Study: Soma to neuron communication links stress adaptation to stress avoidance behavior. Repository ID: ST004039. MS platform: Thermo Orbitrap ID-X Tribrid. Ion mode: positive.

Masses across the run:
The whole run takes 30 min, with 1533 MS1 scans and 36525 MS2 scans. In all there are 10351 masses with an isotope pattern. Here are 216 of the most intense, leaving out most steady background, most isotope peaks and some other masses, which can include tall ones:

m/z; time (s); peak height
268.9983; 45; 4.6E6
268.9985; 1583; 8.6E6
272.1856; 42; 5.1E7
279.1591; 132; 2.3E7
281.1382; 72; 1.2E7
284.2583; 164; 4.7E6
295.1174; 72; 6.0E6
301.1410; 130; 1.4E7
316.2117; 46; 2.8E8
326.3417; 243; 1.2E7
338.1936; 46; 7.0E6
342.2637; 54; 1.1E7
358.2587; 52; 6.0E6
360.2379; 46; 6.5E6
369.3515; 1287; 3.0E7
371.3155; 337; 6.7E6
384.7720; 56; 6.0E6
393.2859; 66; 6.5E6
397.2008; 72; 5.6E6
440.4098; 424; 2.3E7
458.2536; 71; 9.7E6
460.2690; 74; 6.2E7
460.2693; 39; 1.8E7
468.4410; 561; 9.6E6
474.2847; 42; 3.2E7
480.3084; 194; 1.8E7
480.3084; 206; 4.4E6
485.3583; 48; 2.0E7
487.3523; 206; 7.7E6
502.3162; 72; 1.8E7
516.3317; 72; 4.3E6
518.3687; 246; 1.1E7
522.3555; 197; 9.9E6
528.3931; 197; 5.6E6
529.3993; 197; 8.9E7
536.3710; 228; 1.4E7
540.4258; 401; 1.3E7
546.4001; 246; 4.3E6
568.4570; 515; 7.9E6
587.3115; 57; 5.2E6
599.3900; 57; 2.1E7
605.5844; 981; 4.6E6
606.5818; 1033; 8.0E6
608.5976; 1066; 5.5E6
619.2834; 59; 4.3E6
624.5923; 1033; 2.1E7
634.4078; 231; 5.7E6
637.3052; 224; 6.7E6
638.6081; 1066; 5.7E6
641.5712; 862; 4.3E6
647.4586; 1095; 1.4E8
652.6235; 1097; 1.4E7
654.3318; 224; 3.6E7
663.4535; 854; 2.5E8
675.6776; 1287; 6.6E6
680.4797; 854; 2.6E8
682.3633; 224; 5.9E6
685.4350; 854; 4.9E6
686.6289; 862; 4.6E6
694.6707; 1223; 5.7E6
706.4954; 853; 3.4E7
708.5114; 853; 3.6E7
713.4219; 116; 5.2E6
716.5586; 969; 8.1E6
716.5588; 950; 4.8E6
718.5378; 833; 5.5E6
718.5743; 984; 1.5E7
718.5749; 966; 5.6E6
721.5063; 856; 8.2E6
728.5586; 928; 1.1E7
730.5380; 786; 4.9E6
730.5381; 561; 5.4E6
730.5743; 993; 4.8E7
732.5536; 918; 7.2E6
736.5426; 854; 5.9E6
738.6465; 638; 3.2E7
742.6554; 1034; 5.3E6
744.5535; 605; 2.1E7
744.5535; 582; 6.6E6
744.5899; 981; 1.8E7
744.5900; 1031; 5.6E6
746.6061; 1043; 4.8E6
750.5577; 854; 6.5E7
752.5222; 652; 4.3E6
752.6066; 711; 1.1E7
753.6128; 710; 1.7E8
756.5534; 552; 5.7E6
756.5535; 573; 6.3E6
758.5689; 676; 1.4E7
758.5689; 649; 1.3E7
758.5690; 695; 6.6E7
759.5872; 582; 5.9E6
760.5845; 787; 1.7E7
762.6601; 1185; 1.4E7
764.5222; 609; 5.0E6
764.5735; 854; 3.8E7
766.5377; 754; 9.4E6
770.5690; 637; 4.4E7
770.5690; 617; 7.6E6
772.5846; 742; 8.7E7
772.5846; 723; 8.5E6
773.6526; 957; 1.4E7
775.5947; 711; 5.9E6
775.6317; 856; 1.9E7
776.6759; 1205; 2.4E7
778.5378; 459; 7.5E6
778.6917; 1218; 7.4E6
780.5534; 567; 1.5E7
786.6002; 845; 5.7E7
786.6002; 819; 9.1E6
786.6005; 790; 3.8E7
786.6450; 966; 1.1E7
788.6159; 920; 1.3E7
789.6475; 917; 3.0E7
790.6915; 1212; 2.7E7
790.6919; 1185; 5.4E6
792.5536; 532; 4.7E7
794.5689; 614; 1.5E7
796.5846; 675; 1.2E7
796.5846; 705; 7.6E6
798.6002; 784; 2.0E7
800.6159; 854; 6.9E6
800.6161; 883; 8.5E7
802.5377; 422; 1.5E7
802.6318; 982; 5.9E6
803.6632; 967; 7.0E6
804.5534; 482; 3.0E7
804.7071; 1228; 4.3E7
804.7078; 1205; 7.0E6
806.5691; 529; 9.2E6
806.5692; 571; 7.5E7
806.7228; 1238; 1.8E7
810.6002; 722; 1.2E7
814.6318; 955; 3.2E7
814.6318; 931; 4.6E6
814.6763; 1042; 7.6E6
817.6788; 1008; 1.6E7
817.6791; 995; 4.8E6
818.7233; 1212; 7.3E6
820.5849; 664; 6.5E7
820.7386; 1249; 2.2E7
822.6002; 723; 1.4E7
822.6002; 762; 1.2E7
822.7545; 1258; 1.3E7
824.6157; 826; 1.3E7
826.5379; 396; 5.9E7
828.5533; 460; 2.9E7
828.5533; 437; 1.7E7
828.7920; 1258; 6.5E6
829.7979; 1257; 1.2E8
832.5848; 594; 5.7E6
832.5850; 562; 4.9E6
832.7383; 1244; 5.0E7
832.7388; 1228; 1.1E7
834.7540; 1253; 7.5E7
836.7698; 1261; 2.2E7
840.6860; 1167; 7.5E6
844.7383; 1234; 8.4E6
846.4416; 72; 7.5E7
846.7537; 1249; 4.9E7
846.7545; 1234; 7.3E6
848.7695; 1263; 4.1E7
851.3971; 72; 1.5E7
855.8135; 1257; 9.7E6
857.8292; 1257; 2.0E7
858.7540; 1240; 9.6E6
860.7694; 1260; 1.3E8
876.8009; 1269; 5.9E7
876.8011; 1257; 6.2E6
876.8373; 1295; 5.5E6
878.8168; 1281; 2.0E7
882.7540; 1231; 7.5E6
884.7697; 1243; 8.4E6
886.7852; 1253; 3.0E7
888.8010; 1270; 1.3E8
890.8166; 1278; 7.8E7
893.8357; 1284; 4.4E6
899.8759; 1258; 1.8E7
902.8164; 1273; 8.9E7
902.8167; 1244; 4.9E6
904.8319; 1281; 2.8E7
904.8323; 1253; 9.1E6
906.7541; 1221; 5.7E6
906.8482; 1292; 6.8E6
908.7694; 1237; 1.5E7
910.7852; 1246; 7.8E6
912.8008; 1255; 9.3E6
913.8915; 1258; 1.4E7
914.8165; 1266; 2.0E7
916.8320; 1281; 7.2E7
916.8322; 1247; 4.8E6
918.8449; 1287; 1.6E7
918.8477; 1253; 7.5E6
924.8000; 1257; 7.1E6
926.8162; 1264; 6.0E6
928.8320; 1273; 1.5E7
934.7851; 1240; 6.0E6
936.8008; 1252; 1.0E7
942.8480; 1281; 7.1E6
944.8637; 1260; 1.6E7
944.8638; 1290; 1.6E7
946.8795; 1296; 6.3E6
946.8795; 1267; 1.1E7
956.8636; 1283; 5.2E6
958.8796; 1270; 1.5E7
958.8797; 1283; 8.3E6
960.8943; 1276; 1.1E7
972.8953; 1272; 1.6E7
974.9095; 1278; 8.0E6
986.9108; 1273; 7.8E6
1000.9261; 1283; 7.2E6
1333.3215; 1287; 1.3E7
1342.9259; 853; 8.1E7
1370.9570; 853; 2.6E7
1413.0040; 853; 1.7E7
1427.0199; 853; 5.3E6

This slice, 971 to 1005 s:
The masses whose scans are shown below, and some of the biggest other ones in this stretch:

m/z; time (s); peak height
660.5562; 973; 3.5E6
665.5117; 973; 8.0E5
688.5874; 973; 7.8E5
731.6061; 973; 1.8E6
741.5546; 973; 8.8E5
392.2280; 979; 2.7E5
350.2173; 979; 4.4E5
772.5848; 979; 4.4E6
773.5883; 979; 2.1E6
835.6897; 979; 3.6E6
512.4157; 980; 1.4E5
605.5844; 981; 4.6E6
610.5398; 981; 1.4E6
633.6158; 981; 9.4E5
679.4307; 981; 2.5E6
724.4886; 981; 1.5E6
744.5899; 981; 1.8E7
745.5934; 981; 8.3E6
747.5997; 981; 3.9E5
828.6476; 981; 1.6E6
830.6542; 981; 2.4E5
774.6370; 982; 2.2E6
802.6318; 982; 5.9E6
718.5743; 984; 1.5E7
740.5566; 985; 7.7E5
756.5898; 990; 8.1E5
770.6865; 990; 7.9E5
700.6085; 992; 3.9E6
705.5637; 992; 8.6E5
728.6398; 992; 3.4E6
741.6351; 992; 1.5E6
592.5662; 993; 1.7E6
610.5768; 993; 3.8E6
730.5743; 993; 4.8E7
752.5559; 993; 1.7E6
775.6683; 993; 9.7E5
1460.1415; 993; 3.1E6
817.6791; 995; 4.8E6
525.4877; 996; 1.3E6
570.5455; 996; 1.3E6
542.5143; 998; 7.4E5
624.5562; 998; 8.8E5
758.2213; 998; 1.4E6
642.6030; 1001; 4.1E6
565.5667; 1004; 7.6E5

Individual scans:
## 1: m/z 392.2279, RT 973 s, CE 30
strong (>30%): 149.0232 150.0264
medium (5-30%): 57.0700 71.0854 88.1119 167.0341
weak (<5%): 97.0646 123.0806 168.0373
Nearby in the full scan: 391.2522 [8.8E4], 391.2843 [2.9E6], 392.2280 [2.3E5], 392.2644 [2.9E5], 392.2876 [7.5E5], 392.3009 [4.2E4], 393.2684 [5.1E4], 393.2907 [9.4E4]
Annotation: Best ion formula, uncertain: C18H34NO8+. The call may need more than this one scan. The spectrum may be mixed.
Fragment ions: 57.0700: C4H9+; 71.0854: C5H11+; 149.0232: C8H5O3+; 167.0341: C8H7O4+

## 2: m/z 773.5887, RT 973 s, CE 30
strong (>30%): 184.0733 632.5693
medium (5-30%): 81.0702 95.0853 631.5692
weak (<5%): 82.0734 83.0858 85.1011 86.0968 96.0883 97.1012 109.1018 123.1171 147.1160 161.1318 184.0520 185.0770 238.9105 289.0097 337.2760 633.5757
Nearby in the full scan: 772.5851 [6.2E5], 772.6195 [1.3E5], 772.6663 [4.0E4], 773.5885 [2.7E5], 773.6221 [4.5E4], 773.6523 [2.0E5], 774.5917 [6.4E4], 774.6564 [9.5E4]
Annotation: The ion is C43H83NO8P+. Likely class: Glycerophospholipids. What was isolated is the M+1 isotope of that ion.

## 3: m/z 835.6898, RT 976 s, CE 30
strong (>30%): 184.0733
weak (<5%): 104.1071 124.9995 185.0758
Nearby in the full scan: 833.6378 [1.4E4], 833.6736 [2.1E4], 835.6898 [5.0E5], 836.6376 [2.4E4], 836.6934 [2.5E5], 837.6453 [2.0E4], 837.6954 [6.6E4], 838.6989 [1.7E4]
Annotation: The ion is C46H96N2O8P+.
Fragment ions: 184.0733: C5H15NO4P+

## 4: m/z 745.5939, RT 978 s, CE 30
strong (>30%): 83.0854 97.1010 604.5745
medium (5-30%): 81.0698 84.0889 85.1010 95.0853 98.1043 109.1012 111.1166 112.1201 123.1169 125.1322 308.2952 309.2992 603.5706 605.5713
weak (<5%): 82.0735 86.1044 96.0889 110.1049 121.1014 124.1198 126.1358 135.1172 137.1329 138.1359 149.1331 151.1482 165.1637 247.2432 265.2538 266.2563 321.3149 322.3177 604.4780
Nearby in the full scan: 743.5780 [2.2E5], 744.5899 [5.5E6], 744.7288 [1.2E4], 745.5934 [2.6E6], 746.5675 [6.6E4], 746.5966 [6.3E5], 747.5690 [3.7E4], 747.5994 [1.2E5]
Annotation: The ion is C42H83NO7P+. Likely class: Glycerophospholipids. What was isolated is the M+1 isotope of that ion.

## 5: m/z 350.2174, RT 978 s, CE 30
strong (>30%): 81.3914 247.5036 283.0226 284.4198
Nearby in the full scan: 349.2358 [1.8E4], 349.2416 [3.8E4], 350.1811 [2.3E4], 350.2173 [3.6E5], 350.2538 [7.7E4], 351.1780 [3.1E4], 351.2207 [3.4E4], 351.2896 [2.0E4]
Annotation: Best ion formula, uncertain: C16H32NO7+. A better scan would help confirm this. Some main peaks are unassigned, so the spectrum may be mixed.

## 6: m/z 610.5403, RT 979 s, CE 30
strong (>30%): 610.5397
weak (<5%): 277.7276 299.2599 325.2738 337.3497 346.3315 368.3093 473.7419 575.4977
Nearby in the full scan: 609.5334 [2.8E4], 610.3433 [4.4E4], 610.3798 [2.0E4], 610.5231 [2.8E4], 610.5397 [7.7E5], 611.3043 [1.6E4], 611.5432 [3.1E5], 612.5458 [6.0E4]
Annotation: Best ion formula, uncertain: C37H72NO5+.

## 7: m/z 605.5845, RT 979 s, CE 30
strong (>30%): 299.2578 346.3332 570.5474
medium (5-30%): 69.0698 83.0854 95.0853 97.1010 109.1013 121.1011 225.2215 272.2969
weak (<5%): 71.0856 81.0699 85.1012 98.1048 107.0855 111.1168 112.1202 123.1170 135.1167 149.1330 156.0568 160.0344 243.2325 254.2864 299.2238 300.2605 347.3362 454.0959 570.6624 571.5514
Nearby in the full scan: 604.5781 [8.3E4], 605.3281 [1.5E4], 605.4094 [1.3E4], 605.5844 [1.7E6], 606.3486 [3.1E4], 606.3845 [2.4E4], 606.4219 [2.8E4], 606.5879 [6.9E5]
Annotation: Precursor loses H2O + NH3 to 570.5474. Low-mass fragments fit 121.1011 C9H13+, 109.1013 C8H13+, 97.1010 C7H13+, 95.0853 C7H11+, 83.0854 C6H11+, 69.0698 C5H9+. No confident formula. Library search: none.

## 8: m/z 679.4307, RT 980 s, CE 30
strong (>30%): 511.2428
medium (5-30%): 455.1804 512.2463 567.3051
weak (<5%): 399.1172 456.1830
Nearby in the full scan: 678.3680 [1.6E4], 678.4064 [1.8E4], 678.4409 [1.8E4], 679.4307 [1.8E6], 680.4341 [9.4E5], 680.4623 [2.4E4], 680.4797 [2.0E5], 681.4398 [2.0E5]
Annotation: Candidate ion formulas, none certain: C40H59N2O7+ 0.08. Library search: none.

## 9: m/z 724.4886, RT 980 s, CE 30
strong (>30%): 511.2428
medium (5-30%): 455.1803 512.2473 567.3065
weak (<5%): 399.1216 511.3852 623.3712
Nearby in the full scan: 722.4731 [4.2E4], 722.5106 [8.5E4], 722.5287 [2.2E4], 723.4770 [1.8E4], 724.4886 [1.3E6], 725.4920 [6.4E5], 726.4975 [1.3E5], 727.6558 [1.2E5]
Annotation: Candidate ion formulas, none certain: C38H72NNaO8P+ 0.22. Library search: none.

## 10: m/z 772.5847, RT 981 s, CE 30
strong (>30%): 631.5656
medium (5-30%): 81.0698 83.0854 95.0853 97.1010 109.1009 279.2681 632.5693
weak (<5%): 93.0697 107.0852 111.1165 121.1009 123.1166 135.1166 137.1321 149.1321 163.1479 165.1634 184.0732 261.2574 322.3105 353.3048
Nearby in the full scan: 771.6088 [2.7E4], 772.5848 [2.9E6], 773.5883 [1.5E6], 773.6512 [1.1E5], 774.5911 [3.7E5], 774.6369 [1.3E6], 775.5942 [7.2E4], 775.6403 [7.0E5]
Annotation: [M+H]+ of PE 38:2, C43H82NO8P (rule-based lipid annotation). Sum composition; the individual chains are not resolved.
Fragment ions: 81.0698: C6H9+; 83.0854: C6H11+; 95.0853: C7H11+; 97.1010: C7H13+; 109.1009: C8H13+; 121.1009: C9H13+; 135.1166: C10H15+; 279.2681: C19H35O+; 322.3105: C21H40NO+; 353.3048: C22H41O3+; 631.5656: C41H75O4+ (loss of C2H8NO4P)

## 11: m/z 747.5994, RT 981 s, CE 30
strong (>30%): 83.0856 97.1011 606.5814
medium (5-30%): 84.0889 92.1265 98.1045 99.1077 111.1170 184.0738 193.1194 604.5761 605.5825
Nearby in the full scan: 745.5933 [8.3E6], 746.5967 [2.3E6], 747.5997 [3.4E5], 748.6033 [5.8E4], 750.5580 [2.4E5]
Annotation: Best ion formula, uncertain: C41H84N2O7P+. This ion alone may not settle the call.
Fragment ions: 83.0856: C6H11+; 97.1011: C7H13+; 111.1170: C8H15+; 184.0738: C5H15NO4P+; 606.5814: C39H76NO3+ (loss of C2H8NO4P)

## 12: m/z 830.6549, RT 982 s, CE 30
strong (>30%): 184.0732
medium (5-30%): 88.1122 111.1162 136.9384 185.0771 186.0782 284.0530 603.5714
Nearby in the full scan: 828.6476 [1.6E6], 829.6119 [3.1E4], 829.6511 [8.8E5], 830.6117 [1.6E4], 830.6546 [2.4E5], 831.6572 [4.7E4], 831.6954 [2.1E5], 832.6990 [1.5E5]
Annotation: Best ion formula, uncertain: C47H91NO8P+.

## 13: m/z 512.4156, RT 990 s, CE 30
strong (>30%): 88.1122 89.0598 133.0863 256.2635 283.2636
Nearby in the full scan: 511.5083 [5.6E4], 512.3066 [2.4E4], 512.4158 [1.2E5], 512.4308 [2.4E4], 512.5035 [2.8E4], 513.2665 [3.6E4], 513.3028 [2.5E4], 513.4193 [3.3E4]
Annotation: Best ion formula, uncertain: C26H58NO8+. Likely class: Organooxygen compounds. The spectrum may be mixed.
Fragment ions: 89.0598: C4H9O2+; 133.0863: C6H13O3+; 256.2635: C16H34NO+

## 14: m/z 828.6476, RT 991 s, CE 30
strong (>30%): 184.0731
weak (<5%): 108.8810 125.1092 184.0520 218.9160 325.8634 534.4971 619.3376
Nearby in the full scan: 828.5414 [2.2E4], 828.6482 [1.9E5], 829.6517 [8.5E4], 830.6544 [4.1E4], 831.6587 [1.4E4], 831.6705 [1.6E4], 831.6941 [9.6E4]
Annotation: Best ion formula, uncertain: C47H91NO8P+.
Fragment ions: 184.0731: C5H15NO4P+

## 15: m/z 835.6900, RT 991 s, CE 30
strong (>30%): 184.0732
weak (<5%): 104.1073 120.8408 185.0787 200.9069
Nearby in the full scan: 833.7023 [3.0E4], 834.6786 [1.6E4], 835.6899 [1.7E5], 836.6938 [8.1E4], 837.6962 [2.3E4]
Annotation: The ion is C46H96N2O8P+.
Fragment ions: 184.0732: C5H15NO4P+

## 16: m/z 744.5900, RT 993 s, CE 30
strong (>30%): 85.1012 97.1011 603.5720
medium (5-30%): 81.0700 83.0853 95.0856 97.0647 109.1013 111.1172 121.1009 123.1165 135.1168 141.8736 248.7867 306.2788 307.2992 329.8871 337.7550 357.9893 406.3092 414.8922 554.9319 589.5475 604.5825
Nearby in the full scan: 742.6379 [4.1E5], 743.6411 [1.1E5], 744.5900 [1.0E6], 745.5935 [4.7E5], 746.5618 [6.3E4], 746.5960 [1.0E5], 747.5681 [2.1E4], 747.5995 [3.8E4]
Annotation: Best ion formula, uncertain: C42H83NO7P+.
Fragment ions: 81.0700: C6H9+; 83.0853: C6H11+; 85.1012: C6H13+; 95.0856: C7H11+; 97.0647: C6H9O+; 97.1011: C7H13+; 109.1013: C8H13+; 111.1172: C8H15+; 121.1009: C9H13+; 123.1165: C9H15+; 135.1168: C10H15+; 306.2788: C20H36NO+; 307.2992: C21H39O+; 406.3092: C28H40NO+; 603.5720: C40H75O3+ (loss of C2H8NO4P)

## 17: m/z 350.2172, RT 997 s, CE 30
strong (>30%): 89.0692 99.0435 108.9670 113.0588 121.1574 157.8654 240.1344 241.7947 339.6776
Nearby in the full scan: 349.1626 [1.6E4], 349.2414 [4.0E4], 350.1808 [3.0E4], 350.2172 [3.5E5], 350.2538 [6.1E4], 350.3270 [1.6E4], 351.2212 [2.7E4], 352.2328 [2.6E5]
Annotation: Best ion formula, uncertain: C16H32NO7+. A better scan would help confirm this. Some main peaks are unassigned, so the spectrum may be mixed.

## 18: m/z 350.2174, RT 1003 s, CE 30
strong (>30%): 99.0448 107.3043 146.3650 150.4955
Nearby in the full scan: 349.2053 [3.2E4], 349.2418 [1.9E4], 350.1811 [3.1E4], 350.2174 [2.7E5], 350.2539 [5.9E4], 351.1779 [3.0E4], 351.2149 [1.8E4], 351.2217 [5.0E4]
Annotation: Best ion formula, uncertain: C16H32NO7+. This ion alone may not settle the call. Some main peaks are unassigned, so the spectrum may be mixed.

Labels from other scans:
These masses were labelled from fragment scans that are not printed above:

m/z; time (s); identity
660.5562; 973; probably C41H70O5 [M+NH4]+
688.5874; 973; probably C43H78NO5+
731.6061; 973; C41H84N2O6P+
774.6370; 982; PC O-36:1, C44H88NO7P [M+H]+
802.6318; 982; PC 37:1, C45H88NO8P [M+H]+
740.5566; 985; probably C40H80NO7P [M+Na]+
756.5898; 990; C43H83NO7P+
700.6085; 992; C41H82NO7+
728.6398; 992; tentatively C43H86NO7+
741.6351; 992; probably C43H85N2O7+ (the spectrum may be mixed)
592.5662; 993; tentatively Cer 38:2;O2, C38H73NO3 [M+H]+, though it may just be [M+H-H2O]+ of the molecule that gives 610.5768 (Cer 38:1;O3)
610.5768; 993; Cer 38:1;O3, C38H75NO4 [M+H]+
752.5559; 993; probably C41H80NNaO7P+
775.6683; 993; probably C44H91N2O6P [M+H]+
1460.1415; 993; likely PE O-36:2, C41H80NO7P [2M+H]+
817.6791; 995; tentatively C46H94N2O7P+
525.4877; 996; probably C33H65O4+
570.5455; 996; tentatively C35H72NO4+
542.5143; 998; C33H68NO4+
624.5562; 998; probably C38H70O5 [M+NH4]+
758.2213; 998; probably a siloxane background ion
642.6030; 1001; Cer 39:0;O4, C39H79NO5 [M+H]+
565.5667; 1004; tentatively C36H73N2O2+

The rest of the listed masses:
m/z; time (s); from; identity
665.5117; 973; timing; probably [M+Na]+ of the molecule that gives 660.5562 (C41H70O5)
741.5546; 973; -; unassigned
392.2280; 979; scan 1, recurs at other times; tentatively C18H34NO8+ (the spectrum may be mixed) (perhaps background, or a peak's tail)
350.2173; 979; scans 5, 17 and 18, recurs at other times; tentatively C16H32NO7+ (the spectrum may be mixed) (perhaps background, or a peak's tail)
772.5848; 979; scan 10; PE 38:2, C43H82NO8P [M+H]+
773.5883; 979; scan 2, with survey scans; probably an isotope peak of 772.5848
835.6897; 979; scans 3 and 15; C46H96N2O8P+
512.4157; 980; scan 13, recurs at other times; tentatively C26H58NO8+ (the spectrum may be mixed) (perhaps background, or a peak's tail)
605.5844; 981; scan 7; unassigned
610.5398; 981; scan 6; tentatively C37H72NO5+
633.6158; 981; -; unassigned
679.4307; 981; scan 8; unassigned
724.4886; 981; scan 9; unassigned
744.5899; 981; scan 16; tentatively C42H83NO7P+
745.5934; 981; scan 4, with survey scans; probably an isotope peak of 744.5899
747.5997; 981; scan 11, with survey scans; probably an isotope peak of 744.5899, and not the ion that its scan alone suggests
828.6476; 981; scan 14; tentatively C47H91NO8P+
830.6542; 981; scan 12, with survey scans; probably an isotope peak of 828.6476
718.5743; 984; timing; probably [M+H]+ of the molecule that gives 740.5566 (C40H80NO7P)
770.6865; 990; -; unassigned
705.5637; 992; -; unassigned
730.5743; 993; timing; probably [M+H]+ of the molecule that gives 1460.1415 (likely PE O-36:2)

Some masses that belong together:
- At 973 s, 2 masses probably come from one molecule, C41H70O5: 660.5562 [M+NH4]+ and 665.5117 [M+Na]+.
- At 985 s, 2 masses probably come from one molecule, C40H80NO7P: 740.5566 [M+Na]+ and 718.5743 [M+H]+.
- At 993 s, 2 masses probably come from one molecule, likely PE O-36:2 (C41H80NO7P): 1460.1415 [2M+H]+ and 730.5743 [M+H]+.